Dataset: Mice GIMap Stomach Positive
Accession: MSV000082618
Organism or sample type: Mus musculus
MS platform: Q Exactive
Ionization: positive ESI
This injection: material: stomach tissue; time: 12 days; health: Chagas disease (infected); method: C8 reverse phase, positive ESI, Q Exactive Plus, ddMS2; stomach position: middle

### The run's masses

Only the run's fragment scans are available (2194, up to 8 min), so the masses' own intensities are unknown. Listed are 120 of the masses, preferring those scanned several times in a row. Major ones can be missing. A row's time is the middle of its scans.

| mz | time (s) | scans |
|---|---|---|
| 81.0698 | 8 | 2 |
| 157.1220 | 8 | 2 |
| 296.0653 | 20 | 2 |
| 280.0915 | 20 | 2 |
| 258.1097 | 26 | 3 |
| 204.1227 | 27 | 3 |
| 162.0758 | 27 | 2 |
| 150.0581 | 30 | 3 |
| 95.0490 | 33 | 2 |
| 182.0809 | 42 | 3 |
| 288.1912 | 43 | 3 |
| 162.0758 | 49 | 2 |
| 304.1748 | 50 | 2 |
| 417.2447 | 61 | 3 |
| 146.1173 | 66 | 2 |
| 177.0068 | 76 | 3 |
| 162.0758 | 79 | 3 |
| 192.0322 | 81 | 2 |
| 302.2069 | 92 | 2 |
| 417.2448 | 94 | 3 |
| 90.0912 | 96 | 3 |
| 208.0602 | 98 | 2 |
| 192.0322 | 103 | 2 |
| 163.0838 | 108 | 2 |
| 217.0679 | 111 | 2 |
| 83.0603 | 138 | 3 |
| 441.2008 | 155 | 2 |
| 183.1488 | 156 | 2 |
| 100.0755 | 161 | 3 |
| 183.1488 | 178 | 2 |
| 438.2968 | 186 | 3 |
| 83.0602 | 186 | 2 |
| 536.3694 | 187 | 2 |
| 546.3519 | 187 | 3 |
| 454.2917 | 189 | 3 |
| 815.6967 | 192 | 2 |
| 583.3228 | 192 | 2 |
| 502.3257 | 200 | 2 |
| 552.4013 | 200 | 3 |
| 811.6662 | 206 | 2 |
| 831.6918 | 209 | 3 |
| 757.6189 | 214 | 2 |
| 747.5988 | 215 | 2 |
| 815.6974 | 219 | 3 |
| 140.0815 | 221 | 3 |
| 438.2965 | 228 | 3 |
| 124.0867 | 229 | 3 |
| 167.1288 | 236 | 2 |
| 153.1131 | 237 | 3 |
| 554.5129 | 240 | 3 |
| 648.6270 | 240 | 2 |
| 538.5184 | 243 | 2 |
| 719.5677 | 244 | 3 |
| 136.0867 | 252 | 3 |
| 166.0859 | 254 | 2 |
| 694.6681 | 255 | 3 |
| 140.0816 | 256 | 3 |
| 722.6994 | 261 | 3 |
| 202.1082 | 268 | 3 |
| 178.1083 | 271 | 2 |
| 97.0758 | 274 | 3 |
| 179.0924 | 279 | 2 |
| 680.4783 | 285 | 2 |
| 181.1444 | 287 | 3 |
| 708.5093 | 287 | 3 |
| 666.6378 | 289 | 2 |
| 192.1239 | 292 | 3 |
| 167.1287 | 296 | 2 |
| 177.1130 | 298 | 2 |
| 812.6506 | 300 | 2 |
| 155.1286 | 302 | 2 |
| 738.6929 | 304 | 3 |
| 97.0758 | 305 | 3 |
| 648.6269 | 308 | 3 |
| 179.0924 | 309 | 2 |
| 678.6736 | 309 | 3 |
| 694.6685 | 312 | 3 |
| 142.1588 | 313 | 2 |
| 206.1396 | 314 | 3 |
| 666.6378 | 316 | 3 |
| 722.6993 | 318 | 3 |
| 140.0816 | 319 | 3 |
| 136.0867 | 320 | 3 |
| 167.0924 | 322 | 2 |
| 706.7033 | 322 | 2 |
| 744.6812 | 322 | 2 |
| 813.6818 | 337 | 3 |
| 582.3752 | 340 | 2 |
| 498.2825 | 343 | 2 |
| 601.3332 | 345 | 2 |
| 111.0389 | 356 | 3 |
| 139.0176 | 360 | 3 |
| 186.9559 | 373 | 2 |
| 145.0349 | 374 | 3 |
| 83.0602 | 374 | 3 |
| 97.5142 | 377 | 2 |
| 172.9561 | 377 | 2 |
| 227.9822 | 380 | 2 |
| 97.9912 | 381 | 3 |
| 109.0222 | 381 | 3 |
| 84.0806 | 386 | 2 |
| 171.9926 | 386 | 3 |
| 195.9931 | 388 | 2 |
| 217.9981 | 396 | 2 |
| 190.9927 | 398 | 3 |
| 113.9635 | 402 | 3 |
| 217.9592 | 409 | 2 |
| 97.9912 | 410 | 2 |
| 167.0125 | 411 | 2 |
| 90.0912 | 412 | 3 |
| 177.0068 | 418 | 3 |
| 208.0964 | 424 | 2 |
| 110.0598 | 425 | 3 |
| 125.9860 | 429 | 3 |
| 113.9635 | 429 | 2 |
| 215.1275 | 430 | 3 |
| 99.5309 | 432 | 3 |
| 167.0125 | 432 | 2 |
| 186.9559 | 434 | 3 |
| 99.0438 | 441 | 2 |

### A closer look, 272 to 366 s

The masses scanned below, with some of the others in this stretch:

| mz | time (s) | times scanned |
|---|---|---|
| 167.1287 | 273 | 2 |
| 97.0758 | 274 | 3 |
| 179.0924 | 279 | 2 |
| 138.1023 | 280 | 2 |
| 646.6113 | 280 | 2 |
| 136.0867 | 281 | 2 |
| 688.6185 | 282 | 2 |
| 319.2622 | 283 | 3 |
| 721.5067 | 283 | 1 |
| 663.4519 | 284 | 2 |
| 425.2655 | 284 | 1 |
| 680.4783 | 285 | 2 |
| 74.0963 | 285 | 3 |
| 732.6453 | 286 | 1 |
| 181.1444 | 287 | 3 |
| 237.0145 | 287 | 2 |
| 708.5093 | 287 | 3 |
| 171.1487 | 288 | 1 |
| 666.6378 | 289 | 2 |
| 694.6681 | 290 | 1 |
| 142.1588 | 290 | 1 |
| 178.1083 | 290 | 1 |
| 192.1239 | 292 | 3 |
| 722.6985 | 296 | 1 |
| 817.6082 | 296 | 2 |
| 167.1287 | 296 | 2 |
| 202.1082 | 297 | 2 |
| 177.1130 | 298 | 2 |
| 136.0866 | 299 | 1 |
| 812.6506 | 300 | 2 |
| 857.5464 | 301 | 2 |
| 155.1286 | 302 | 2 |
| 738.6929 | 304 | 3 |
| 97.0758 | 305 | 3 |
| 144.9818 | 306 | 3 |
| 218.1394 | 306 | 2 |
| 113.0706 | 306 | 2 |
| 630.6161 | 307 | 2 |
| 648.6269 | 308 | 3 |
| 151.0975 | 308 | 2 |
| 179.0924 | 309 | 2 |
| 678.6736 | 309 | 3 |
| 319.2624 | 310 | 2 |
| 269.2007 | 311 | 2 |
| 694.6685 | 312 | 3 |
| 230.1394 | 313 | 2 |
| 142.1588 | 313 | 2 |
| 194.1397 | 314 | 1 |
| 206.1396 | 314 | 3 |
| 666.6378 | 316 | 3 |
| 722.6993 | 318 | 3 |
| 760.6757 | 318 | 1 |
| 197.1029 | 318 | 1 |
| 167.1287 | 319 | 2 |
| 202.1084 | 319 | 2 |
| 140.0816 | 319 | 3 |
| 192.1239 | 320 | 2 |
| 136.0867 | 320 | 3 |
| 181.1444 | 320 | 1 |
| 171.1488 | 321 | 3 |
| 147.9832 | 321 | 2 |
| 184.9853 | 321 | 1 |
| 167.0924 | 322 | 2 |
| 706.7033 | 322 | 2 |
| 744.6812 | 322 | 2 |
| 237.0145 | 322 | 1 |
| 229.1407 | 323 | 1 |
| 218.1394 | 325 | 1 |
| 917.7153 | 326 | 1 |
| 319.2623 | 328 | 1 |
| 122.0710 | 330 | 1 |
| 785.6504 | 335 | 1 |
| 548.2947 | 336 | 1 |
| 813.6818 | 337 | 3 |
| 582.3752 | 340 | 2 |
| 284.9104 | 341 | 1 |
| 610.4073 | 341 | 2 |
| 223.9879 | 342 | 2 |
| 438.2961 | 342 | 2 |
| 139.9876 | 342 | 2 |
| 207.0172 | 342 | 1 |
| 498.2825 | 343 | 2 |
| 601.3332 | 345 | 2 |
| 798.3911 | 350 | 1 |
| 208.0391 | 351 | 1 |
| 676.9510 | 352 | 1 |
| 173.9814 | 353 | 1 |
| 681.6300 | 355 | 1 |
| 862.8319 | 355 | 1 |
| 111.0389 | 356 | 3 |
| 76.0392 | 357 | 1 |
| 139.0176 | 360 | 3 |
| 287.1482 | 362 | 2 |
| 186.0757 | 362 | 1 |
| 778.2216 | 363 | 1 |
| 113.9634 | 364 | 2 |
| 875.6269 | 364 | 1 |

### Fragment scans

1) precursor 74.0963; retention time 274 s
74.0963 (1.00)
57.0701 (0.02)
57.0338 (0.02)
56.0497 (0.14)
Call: Best ion formula, uncertain: C4H12N+.

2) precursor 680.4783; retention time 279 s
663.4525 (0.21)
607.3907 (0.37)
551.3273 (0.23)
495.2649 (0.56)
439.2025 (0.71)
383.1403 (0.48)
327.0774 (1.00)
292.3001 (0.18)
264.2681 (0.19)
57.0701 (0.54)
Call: [M+NH4]+ of C42H63O4P, probably Tris(2,4-di-tert-butylphenyl)phosphate, CC(C)(C)c1ccc(OP(=O)(Oc2ccc(C(C)(C)C)cc2C(C)(C)C)Oc2ccc(C(C)(C)C)cc2C(C)(C)C)c(C(C)(C)C)c1.
Structure candidates for C42H63O4P [M+NH4]+, most likely first:
- Tris(2,4-di-tert-butylphenyl)phosphate, CC(C)(C)c1ccc(OP(=O)(Oc2ccc(C(C)(C)C)cc2C(C)(C)C)Oc2ccc(C(C)(C)C)cc2C(C)(C)C)c(C(C)(C)C)c1, p=73%
- other, p=27%
Peaks:
- 663.4525 = C42H64O4P+ (NH3 lost)
- 607.3907 = C38H56O4P+ (C4H11N lost)
- 551.3273 = C34H48O4P+
- 495.2649 = C30H40O4P+
- 439.2025 = C26H32O4P+
- 383.1403 = C22H24O4P+
- 327.0774 = C18H16O4P+
- 292.3001 = C20H38N+
- 264.2681 = C18H34N+
- 57.0701 = C4H9+

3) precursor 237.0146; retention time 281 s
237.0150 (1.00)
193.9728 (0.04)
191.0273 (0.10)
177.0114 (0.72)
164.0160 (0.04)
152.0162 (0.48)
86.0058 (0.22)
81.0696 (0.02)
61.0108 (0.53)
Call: [M+H]+ of C10H8N2OS2; best candidate, uncertain: 2-(4,5-dihydro-1,3-thiazol-2-yl)-1,3-benzothiazol-6-ol, Oc1ccc2nc(C3=NCCS3)sc2c1.
Structure candidates for C10H8N2OS2 [M+H]+, most likely first:
- 2-(4,5-dihydro-1,3-thiazol-2-yl)-1,3-benzothiazol-6-ol, Oc1ccc2nc(C3=NCCS3)sc2c1, p=52%
- 2-(4,5-dihydro-1,3-thiazol-2-yl)-1,2-benzothiazol-3-one, O=c1c2ccccc2sn1C1=NCCS1, p=4%
- 2-(4,5-dihydro-1,3-thiazol-2-yl)-1,3-benzothiazol-4-ol, Oc1cccc2sc(C3=NCCS3)nc12, p=4%
- other, p=40%
Peaks:
- 237.0150 = precursor
- 191.0273 = C9H7N2OS+ (CH2S lost)
- 177.0114 = C8H5N2OS+ (C2H4S lost)
- 164.0160 = C8H6NOS+ (C2H3NS lost)
- 152.0162 = C7H6NOS+ (C3H3NS lost)
- 86.0058 = C3H4NS+
- 61.0108 = C2H5S+

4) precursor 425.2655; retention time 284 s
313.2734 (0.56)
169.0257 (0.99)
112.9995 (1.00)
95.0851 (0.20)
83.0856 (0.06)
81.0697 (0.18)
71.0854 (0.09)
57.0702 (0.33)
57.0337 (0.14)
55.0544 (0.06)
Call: Tentatively CCCCCCCCCCCCCCCC(=O)OCC(O)COP(=O)(O)OC or a related isomer (C20H41O7P, [M+H]+). Class: Glycerophospholipids.
Structure candidates for C20H41O7P [M+H]+, most likely first:
- CCCCCCCCCCCCCCCC(=O)OCC(O)COP(=O)(O)OC, p=40%
- CCCCCCCCCCCCCCCC(=O)OC(CO)COP(=O)(O)OC (in silico), p=3%
- other, p=57%
Peaks:
- 313.2734 = C19H37O3+
- 169.0257 = C4H10O5P+
- 112.9995 = CH6O4P+
- 95.0851 = C7H11+
- 83.0856 = C6H11+
- 81.0697 = C6H9+
- 71.0854 = C5H11+
- 57.0702 = C4H9+
- 57.0337 = C3H5O+
- 55.0544 = C4H7+

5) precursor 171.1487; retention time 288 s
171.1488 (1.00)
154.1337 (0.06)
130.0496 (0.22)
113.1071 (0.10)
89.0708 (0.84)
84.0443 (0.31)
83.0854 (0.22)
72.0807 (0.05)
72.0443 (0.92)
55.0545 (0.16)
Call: C9H19N2O+; most likely C9H18N2O as [M+H]+. No structure assigned.
Peaks:
- 171.1488 = precursor
- 113.1071 = C6H13N2+ (C3H6O lost)
- 89.0708 = C3H9N2O+ (C6H10 lost)
- 84.0443 = C4H6NO+ (C5H13N lost)
- 83.0854 = C6H11+ (C3H8N2O lost)
- 72.0807 = C4H10N+ (C5H9NO lost)
- 72.0443 = C3H6NO+ (C6H13N lost)
- 55.0545 = C4H7+

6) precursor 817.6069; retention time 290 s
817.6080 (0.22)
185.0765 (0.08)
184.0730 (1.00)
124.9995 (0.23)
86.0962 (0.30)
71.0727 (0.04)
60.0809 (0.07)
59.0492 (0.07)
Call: Low-mass fragments fit 86.0962 C5H12N+, 60.0809 C3H10N+, 59.0492 C3H7O+. No confident formula. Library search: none.

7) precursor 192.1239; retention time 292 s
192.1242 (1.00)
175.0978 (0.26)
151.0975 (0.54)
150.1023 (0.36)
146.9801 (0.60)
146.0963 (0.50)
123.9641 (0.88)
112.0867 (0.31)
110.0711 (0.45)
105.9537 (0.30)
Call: Best ion formula, uncertain: C9H14N5+.
Peaks:
- 192.1242 = precursor
- 175.0978 = C9H11N4+ (NH3 lost)
- 151.0975 = C7H11N4+ (C2H3N lost)
- 150.1023 = C8H12N3+ (CH2N2 lost)
- 112.0867 = C5H10N3+ (C4H4N2 lost)
- 110.0711 = C5H8N3+ (C4H6N2 lost)

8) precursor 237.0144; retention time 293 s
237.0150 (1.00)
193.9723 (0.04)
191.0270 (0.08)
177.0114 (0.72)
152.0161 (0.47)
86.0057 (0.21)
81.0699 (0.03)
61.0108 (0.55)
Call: [M+H]+ of C10H8N2OS2; best candidate, uncertain: 2-(4,5-dihydro-1,3-thiazol-2-yl)-1,3-benzothiazol-6-ol, Oc1ccc2nc(C3=NCCS3)sc2c1. Class: Benzothiazoles.
Structure candidates for C10H8N2OS2 [M+H]+, most likely first:
- 2-(4,5-dihydro-1,3-thiazol-2-yl)-1,3-benzothiazol-6-ol, Oc1ccc2nc(C3=NCCS3)sc2c1, p=52%
- 2-(4,5-dihydro-1,3-thiazol-2-yl)-1,2-benzothiazol-3-one, O=c1c2ccccc2sn1C1=NCCS1, p=4%
- 2-(4,5-dihydro-1,3-thiazol-2-yl)-1,3-benzothiazol-4-ol, Oc1cccc2sc(C3=NCCS3)nc12, p=4%
- other, p=40%
Peaks:
- 237.0150 = precursor
- 191.0270 = C9H7N2OS+ (CH2S lost)
- 177.0114 = C8H5N2OS+ (C2H4S lost)
- 152.0161 = C7H6NOS+ (C3H3NS lost)
- 86.0057 = C3H4NS+
- 61.0108 = C2H5S+

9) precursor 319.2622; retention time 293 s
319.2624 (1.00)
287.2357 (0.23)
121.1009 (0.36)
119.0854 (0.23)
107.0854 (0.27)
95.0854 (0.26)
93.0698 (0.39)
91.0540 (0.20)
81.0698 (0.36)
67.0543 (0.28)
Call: A weak lead: FA 20:3;O methyl ester, C21H36O3, [M+H-H2O]+.
Peaks:
- 319.2624 = precursor
- 287.2357 = C20H31O+ (CH4O lost)
- 121.1009 = C9H13+
- 119.0854 = C9H11+
- 107.0854 = C8H11+
- 95.0854 = C7H11+
- 93.0698 = C7H9+
- 91.0540 = C7H7+
- 81.0698 = C6H9+
- 67.0543 = C5H7+

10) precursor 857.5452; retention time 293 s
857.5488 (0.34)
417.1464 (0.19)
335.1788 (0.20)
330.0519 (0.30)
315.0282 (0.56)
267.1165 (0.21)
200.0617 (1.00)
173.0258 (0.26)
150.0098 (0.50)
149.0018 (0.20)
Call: No confident formula. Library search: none.

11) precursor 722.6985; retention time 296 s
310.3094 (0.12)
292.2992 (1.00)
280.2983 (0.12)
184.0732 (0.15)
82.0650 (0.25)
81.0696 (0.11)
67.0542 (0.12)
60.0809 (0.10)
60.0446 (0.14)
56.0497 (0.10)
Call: C46H92NO4+; most likely C46H91NO4 as [M+H]+. No structure assigned.
Peaks:
- 310.3094 = C20H40NO+
- 292.2992 = C20H38N+
- 82.0650 = C5H8N+
- 81.0696 = C6H9+
- 67.0542 = C5H7+
- 60.0809 = C3H10N+
- 60.0446 = C2H6NO+
- 56.0497 = C3H6N+

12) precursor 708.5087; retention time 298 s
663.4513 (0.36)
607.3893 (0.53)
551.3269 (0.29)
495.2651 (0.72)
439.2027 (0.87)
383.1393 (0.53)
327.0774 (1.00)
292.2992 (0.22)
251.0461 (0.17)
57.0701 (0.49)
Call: Losses from the precursor: C2H7N to 663.4513. Low-mass fragments fit 57.0701 C4H9+. No confident formula. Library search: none.

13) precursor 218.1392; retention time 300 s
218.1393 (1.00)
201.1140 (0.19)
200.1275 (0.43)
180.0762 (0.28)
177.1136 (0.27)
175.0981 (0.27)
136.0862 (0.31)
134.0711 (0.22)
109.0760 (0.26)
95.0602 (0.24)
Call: The ion is C11H16N5+. This scan alone may not settle the call.
Peaks:
- 218.1393 = precursor
- 201.1140 = C11H13N4+ (NH3 lost)
- 175.0981 = C9H11N4+ (C2H5N lost)
- 136.0862 = C7H10N3+ (C4H6N2 lost)
- 134.0711 = C7H8N3+ (C4H8N2 lost)
- 109.0760 = C6H9N2+
- 95.0602 = C5H7N2+

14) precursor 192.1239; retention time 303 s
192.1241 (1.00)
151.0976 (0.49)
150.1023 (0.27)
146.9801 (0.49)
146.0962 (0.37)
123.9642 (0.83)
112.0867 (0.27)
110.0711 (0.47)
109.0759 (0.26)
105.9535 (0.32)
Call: Best ion formula, uncertain: C9H14N5+.
Peaks:
- 192.1241 = precursor
- 151.0976 = C7H11N4+ (C2H3N lost)
- 150.1023 = C8H12N3+ (CH2N2 lost)
- 112.0867 = C5H10N3+ (C4H4N2 lost)
- 110.0711 = C5H8N3+ (C4H6N2 lost)
- 109.0759 = C6H9N2+ (C3H5N3 lost)

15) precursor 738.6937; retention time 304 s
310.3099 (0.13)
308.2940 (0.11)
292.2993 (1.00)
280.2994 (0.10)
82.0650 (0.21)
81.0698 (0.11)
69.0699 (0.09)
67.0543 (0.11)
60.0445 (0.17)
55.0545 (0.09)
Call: A weak lead: Cer 46:1;O4, C46H91NO5, [M+H]+.
Peaks:
- 310.3099 = C20H40NO+
- 308.2940 = C20H38NO+
- 292.2993 = C20H38N+
- 280.2994 = C19H38N+
- 82.0650 = C5H8N+
- 81.0698 = C6H9+
- 69.0699 = C5H9+
- 67.0543 = C5H7+
- 60.0445 = C2H6NO+
- 55.0545 = C4H7+

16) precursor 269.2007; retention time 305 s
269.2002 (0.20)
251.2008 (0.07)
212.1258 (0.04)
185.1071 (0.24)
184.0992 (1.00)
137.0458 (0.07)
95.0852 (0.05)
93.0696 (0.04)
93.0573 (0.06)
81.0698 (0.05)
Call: [M+H]+ of C18H24N2, probably 6PPD, CC(C)CC(C)Nc1ccc(Nc2ccccc2)cc1. Class: Organonitrogen compounds.
Structure candidates for C18H24N2 [M+H]+, most likely first:
- 6PPD, CC(C)CC(C)Nc1ccc(Nc2ccccc2)cc1, p=83%
- other, p=17%
Peaks:
- 269.2002 = precursor
- 185.1071 = C12H13N2+ (C6H12 lost)
- 184.0992 = C12H12N2+•
- 95.0852 = C7H11+
- 93.0696 = C7H9+
- 81.0698 = C6H9+

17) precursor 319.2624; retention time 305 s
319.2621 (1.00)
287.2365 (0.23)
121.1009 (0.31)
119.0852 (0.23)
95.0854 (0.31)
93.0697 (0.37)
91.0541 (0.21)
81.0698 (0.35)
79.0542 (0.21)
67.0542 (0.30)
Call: A weak lead: FA 20:3;O methyl ester, C21H36O3, [M+H-H2O]+.
Peaks:
- 319.2621 = precursor
- 287.2365 = C20H31O+ (CH4O lost)
- 121.1009 = C9H13+
- 119.0852 = C9H11+
- 95.0854 = C7H11+
- 93.0697 = C7H9+
- 91.0541 = C7H7+
- 81.0698 = C6H9+
- 79.0542 = C6H7+
- 67.0542 = C5H7+

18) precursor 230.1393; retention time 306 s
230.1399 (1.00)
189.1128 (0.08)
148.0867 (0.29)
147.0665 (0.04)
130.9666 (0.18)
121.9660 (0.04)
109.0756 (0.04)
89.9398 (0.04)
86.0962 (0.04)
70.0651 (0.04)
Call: C12H16N5+; most likely C12H15N5 as [M+H]+. No structure assigned. This scan alone may not settle the call.
Peaks:
- 230.1399 = precursor
- 189.1128 = C10H13N4+ (C2H3N lost)
- 148.0867 = C8H10N3+ (C4H6N2 lost)
- 147.0665 = C7H7N4+ (C5H9N lost)
- 109.0756 = C6H9N2+
- 86.0962 = C5H12N+
- 70.0651 = C4H8N+

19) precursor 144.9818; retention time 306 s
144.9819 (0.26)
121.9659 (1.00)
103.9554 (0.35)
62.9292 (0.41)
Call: Likely inorganic or metal-containing ion.

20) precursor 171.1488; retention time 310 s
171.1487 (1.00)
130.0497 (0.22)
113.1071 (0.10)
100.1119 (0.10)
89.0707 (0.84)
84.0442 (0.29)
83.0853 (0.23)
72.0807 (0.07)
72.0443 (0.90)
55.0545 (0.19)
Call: C9H19N2O+; most likely C9H18N2O as [M+H]+. No structure assigned.
Structure candidates for C9H18N2O [M+H]+, most likely first:
- 3-Cyclohexyl-1,1-dimethylurea, CN(C)C(=O)NC1CCCCC1, p=39%
- other, p=61%
Peaks:
- 171.1487 = precursor
- 113.1071 = C6H13N2+ (C3H6O lost)
- 100.1119 = C6H14N+ (C3H5NO lost)
- 89.0707 = C3H9N2O+ (C6H10 lost)
- 84.0442 = C4H6NO+ (C5H13N lost)
- 83.0853 = C6H11+ (C3H8N2O lost)
- 72.0807 = C4H10N+ (C5H9NO lost)
- 72.0443 = C3H6NO+ (C6H13N lost)
- 55.0545 = C4H7+

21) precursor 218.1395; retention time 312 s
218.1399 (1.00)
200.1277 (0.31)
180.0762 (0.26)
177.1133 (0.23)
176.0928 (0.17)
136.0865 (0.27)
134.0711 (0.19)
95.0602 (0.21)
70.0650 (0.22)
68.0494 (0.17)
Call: Best ion formula, uncertain: C11H16N5+. This scan alone may not settle the call.
Peaks:
- 218.1399 = precursor
- 176.0928 = C8H10N5+ (C3H6 lost)
- 136.0865 = C7H10N3+ (C4H6N2 lost)
- 134.0711 = C7H8N3+ (C4H8N2 lost)
- 95.0602 = C5H7N2+
- 70.0650 = C4H8N+
- 68.0494 = C4H6N+

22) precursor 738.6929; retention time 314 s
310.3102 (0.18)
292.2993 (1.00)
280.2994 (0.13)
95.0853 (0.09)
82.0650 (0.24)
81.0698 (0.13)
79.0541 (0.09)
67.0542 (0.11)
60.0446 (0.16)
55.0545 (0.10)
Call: A weak lead: Cer 46:1;O4, C46H91NO5, [M+H]+.
Peaks:
- 310.3102 = C20H40NO+
- 292.2993 = C20H38N+
- 280.2994 = C19H38N+
- 95.0853 = C7H11+
- 82.0650 = C5H8N+
- 81.0698 = C6H9+
- 79.0541 = C6H7+
- 67.0542 = C5H7+
- 60.0446 = C2H6NO+
- 55.0545 = C4H7+

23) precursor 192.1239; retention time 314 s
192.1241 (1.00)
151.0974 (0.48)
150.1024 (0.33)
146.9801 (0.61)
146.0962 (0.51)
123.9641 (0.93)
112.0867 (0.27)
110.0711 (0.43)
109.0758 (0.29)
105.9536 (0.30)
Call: Best ion formula, uncertain: C9H14N5+.
Peaks:
- 192.1241 = precursor
- 151.0974 = C7H11N4+ (C2H3N lost)
- 150.1024 = C8H12N3+ (CH2N2 lost)
- 112.0867 = C5H10N3+ (C4H4N2 lost)
- 110.0711 = C5H8N3+ (C4H6N2 lost)
- 109.0758 = C6H9N2+ (C3H5N3 lost)

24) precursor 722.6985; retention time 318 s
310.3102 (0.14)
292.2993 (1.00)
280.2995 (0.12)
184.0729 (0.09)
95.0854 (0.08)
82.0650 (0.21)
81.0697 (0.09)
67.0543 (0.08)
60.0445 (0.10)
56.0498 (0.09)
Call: C46H92NO4+; most likely C46H91NO4 as [M+H]+. No structure assigned.
Peaks:
- 310.3102 = C20H40NO+
- 292.2993 = C20H38N+
- 280.2995 = C19H38N+
- 95.0854 = C7H11+
- 82.0650 = C5H8N+
- 81.0697 = C6H9+
- 67.0543 = C5H7+
- 60.0445 = C2H6NO+
- 56.0498 = C3H6N+

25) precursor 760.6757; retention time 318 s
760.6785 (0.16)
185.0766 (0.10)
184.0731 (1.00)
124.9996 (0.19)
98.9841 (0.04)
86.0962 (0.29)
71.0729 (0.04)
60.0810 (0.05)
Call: Low-mass fragments fit 86.0962 C5H12N+, 60.0810 C3H10N+. No confident formula. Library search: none.

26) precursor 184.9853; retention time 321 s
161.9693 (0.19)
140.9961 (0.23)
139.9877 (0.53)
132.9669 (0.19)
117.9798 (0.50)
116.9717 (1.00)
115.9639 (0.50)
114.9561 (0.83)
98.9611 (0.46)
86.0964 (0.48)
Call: Likely inorganic or metal-containing ion.

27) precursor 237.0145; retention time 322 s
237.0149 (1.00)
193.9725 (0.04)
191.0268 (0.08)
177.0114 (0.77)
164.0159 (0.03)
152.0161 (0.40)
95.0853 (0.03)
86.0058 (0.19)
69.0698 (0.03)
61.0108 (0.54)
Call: [M+H]+ of C10H8N2OS2; best candidate, uncertain: 2-(4,5-dihydro-1,3-thiazol-2-yl)-1,3-benzothiazol-6-ol, Oc1ccc2nc(C3=NCCS3)sc2c1. Class: Benzothiazoles.
Structure candidates for C10H8N2OS2 [M+H]+, most likely first:
- 2-(4,5-dihydro-1,3-thiazol-2-yl)-1,3-benzothiazol-6-ol, Oc1ccc2nc(C3=NCCS3)sc2c1, p=52%
- 2-(4,5-dihydro-1,3-thiazol-2-yl)-1,2-benzothiazol-3-one, O=c1c2ccccc2sn1C1=NCCS1, p=4%
- 2-(4,5-dihydro-1,3-thiazol-2-yl)-1,3-benzothiazol-4-ol, Oc1cccc2sc(C3=NCCS3)nc12, p=4%
- other, p=40%
Peaks:
- 237.0149 = precursor
- 191.0268 = C9H7N2OS+ (CH2S lost)
- 177.0114 = C8H5N2OS+ (C2H4S lost)
- 152.0161 = C7H6NOS+ (C3H3NS lost)
- 86.0058 = C3H4NS+
- 61.0108 = C2H5S+

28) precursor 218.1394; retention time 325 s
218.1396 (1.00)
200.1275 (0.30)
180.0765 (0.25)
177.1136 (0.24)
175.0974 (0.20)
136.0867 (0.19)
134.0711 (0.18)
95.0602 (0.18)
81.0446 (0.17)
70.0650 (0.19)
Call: The ion is C11H16N5+. This ion alone may not settle the call.
Peaks:
- 218.1396 = precursor
- 175.0974 = C9H11N4+ (C2H5N lost)
- 136.0867 = C7H10N3+ (C4H6N2 lost)
- 134.0711 = C7H8N3+ (C4H8N2 lost)
- 95.0602 = C5H7N2+
- 81.0446 = C4H5N2+
- 70.0650 = C4H8N+

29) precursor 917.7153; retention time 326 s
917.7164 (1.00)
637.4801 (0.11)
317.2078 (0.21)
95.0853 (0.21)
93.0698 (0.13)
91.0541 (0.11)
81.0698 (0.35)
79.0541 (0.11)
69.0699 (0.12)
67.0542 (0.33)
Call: Best ion formula, uncertain: C57H98NaO7+.
Peaks:
- 917.7164 = precursor
- 317.2078 = C18H30NaO3+
- 95.0853 = C7H11+
- 93.0698 = C7H9+
- 91.0541 = C7H7+
- 81.0698 = C6H9+
- 79.0541 = C6H7+
- 69.0699 = C5H9+
- 67.0542 = C5H7+

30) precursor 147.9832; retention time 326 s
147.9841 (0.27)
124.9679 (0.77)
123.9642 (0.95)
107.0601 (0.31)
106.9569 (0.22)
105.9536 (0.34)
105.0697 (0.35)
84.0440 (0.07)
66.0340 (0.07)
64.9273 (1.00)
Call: Likely inorganic or metal-containing ion.

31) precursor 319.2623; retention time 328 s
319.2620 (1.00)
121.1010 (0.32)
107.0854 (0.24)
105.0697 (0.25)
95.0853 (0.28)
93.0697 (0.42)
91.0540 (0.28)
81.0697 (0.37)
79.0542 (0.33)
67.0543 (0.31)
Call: A weak lead: FA 20:3;O methyl ester, C21H36O3, [M+H-H2O]+.
Peaks:
- 319.2620 = precursor
- 121.1010 = C9H13+
- 107.0854 = C8H11+
- 105.0697 = C8H9+
- 95.0853 = C7H11+
- 93.0697 = C7H9+
- 91.0540 = C7H7+
- 81.0697 = C6H9+
- 79.0542 = C6H7+
- 67.0543 = C5H7+

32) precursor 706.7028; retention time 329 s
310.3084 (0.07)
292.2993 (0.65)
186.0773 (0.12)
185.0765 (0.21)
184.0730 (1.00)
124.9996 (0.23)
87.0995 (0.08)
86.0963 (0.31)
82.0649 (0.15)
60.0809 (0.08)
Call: Low-mass fragments fit 86.0963 C5H12N+, 82.0649 C5H8N+, 60.0809 C3H10N+. No confident formula. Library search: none.

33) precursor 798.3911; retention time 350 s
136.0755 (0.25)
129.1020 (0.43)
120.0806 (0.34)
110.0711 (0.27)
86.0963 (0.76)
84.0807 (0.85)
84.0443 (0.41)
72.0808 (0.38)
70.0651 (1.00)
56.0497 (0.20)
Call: Low-mass fragments fit 136.0755 C8H10NO+, 129.1020 C6H13N2O+, 120.0806 C8H10N+, 110.0711 C5H8N3+, 86.0963 C5H12N+, 84.0807 C5H10N+, 84.0443 C4H6NO+, 72.0808 C4H10N+, 70.0651 C4H8N+, 56.0497 C3H6N+. Often a marker: 136.0755 (tyrosine immonium), 120.0806 (phenylalanine immonium), 110.0711 (histidine immonium); isomers are possible. No confident formula. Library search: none.

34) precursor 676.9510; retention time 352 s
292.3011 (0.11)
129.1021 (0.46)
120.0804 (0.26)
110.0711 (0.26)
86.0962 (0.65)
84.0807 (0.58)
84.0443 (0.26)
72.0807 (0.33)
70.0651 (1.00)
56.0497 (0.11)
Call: Low-mass fragments fit 129.1021 C6H13N2O+, 120.0804 C8H10N+, 110.0711 C5H8N3+, 86.0962 C5H12N+, 84.0807 C5H10N+, 84.0443 C4H6NO+, 72.0807 C4H10N+, 70.0651 C4H8N+, 56.0497 C3H6N+. Often a marker: 120.0804 (phenylalanine immonium), 110.0711 (histidine immonium), 84.0807 (lysine or pipecolate immonium); isomers are possible. No confident formula. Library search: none.

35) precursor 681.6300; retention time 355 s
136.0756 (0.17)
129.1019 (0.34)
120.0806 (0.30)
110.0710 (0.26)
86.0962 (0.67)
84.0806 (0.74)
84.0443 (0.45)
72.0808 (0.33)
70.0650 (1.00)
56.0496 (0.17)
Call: Low-mass fragments fit 136.0756 C8H10NO+, 129.1019 C6H13N2O+, 120.0806 C8H10N+, 110.0710 C5H8N3+, 86.0962 C5H12N+, 84.0806 C5H10N+, 84.0443 C4H6NO+, 72.0808 C4H10N+, 70.0650 C4H8N+, 56.0496 C3H6N+. Often a marker: 136.0756 (tyrosine immonium), 120.0806 (phenylalanine immonium), 110.0710 (histidine immonium); isomers are possible. Candidate ion formulas, none certain: C42H85N2O2S+ 0.30. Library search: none.

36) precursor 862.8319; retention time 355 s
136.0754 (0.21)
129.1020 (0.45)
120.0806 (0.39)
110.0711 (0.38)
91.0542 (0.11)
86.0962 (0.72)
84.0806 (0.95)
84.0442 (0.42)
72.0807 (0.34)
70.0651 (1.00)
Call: Low-mass fragments fit 136.0754 C8H10NO+, 129.1020 C6H13N2O+, 120.0806 C8H10N+, 110.0711 C5H8N3+, 91.0542 C7H7+, 86.0962 C5H12N+, 84.0806 C5H10N+, 84.0442 C4H6NO+, 72.0807 C4H10N+, 70.0651 C4H8N+. Often a marker: 136.0754 (tyrosine immonium), 120.0806 (phenylalanine immonium), 110.0711 (histidine immonium); isomers are possible. No confident formula. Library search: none.

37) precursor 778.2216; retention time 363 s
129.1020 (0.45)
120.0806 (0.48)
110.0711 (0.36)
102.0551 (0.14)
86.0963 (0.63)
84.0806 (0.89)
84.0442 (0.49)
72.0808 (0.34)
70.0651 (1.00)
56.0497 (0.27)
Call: Low-mass fragments fit 129.1020 C6H13N2O+, 120.0806 C8H10N+, 110.0711 C5H8N3+, 102.0551 C4H8NO2+, 86.0963 C5H12N+, 84.0806 C5H10N+, 84.0442 C4H6NO+, 72.0808 C4H10N+, 70.0651 C4H8N+, 56.0497 C3H6N+. Often a marker: 120.0806 (phenylalanine immonium), 110.0711 (histidine immonium), 86.0963 (leucine or isoleucine immonium); isomers are possible. No confident formula. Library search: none.

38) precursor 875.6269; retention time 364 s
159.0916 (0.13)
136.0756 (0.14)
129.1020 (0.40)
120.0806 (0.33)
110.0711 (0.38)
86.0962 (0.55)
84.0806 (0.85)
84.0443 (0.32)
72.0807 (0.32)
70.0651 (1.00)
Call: Low-mass fragments fit 159.0916 C10H11N2+, 136.0756 C8H10NO+, 129.1020 C6H13N2O+, 120.0806 C8H10N+, 110.0711 C5H8N3+, 86.0962 C5H12N+, 84.0806 C5H10N+, 84.0443 C4H6NO+, 72.0807 C4H10N+, 70.0651 C4H8N+. Often a marker: 120.0806 (phenylalanine immonium), 110.0711 (histidine immonium), 86.0962 (leucine or isoleucine immonium); isomers are possible. No confident formula. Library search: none.

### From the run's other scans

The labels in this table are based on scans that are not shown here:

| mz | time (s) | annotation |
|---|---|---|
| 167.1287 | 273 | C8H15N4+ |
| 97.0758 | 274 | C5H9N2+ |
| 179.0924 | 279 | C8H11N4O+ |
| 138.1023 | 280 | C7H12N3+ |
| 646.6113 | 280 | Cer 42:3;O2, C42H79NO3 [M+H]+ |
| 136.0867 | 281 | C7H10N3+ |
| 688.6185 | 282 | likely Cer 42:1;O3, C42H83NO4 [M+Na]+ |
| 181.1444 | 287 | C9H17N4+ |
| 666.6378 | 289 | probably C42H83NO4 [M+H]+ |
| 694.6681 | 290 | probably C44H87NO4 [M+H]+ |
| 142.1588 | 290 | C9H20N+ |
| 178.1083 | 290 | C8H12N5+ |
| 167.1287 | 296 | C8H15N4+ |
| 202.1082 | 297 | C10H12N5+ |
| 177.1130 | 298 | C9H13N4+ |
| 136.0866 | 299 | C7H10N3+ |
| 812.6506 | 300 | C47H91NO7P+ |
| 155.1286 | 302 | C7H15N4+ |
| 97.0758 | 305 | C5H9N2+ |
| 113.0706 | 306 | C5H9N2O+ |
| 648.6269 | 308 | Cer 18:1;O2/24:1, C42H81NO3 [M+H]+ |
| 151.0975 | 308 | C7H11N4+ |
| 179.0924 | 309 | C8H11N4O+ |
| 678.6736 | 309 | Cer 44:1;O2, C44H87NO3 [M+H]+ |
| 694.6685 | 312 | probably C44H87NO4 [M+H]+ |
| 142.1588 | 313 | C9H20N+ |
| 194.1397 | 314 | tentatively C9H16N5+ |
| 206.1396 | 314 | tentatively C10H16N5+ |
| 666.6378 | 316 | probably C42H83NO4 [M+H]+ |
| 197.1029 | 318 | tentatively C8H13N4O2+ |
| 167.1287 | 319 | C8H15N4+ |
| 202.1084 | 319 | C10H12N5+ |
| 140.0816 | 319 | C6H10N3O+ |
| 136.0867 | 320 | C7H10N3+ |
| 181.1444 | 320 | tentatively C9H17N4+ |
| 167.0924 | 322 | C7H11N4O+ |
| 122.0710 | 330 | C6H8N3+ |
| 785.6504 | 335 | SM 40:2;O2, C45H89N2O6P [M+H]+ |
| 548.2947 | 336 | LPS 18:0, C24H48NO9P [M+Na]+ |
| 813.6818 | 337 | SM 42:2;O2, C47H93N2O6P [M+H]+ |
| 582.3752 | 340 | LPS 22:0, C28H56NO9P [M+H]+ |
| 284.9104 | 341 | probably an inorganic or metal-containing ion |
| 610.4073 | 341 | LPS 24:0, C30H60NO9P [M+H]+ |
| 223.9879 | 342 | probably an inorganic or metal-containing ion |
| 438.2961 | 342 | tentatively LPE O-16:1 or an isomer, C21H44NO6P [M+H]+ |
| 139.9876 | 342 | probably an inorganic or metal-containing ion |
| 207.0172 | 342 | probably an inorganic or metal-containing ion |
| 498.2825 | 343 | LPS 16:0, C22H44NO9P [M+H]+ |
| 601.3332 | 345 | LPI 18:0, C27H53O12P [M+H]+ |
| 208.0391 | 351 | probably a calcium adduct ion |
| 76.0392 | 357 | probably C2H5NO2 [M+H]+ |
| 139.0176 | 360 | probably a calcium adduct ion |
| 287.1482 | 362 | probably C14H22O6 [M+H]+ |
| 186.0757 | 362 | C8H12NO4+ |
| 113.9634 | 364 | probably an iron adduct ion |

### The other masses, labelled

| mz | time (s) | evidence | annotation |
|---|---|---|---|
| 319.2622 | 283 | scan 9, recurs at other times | tentatively FA 20:3;O methyl ester, C21H36O3 [M+H-H2O]+ (perhaps background, or a peak's tail) |
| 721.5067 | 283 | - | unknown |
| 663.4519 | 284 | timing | probably [M+H]+ of the molecule that gives 680.4783 (likely Tris(2,4-di-tert-butylphenyl)phosphate), usually a lab contaminant |
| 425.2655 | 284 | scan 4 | tentatively CCCCCCCCCCCCCCCC(=O)OCC(O)COP(=O)(O)OC or an isomer, C20H41O7P [M+H]+ |
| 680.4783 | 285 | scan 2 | likely Tris(2,4-di-tert-butylphenyl)phosphate, C42H63O4P [M+NH4]+, usually a lab contaminant |
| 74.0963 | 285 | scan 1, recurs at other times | tentatively C4H12N+ (perhaps background, or a peak's tail) |
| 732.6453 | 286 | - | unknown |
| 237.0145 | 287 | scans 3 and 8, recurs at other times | tentatively 2-(4,5-dihydro-1,3-thiazol-2-yl)-1,3-benzothiazol-6-ol, C10H8N2OS2 [M+H]+ (perhaps background, or a peak's tail) |
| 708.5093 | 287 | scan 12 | unknown |
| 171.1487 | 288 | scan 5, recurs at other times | probably C9H18N2O [M+H]+ (perhaps background, or a peak's tail) |
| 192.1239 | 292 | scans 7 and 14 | tentatively C9H14N5+ |
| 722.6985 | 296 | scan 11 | probably C46H91NO4 [M+H]+ |
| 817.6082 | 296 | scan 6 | unknown |
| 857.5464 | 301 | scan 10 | unknown |
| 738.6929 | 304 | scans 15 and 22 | tentatively Cer 46:1;O4, C46H91NO5 [M+H]+ |
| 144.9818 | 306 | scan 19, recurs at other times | probably an inorganic or metal-containing ion (perhaps background, or a peak's tail) |
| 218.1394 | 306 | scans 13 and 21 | probably C11H16N5+ |
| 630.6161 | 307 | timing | probably [M+H-H2O]+ of the molecule that gives 648.6269 (Cer 18:1;O2/24:1) |
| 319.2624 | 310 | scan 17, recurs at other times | tentatively FA 20:3;O methyl ester, C21H36O3 [M+H-H2O]+ (perhaps background, or a peak's tail) |
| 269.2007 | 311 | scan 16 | likely 6PPD, C18H24N2 [M+H]+, usually a lab contaminant |
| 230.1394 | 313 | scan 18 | probably C12H15N5 [M+H]+ |
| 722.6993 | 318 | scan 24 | probably C46H91NO4 [M+H]+ |
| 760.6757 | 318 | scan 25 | unknown |
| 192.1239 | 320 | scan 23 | tentatively C9H14N5+ |
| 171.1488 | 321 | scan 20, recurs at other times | probably C9H18N2O [M+H]+ (perhaps background, or a peak's tail) |
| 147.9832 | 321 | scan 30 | probably an inorganic or metal-containing ion |
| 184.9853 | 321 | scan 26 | probably an inorganic or metal-containing ion |
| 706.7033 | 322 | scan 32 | unknown |
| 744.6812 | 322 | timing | probably [M+Na]+ of the molecule that gives 722.6993 (C46H91NO4) |
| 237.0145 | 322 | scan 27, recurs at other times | tentatively 2-(4,5-dihydro-1,3-thiazol-2-yl)-1,3-benzothiazol-6-ol, C10H8N2OS2 [M+H]+ (perhaps background, or a peak's tail) |
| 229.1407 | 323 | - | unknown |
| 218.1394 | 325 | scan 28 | probably C11H16N5+ |
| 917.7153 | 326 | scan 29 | tentatively C57H98NaO7+ |
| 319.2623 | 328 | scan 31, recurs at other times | tentatively FA 20:3;O methyl ester, C21H36O3 [M+H-H2O]+ (perhaps background, or a peak's tail) |
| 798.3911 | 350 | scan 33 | unknown |
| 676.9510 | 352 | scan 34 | unknown |
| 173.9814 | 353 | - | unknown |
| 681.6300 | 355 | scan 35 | unknown |
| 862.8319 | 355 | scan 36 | unknown |
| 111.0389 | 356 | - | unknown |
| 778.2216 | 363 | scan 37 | unknown |
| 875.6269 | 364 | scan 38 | unknown |

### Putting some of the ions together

- At 285 s, 2 masses probably come from one molecule, likely Tris(2,4-di-tert-butylphenyl)phosphate (C42H63O4P), usually a lab contaminant: 680.4783 [M+NH4]+ and 663.4519 [M+H]+.
- At 308 s, 2 masses probably come from one molecule, Cer 18:1;O2/24:1 (C42H81NO3): 648.6269 [M+H]+ and 630.6161 [M+H-H2O]+.
- At 318 s, 2 masses probably come from one molecule, C46H91NO4: 722.6993 [M+H]+ and 744.6812 [M+Na]+.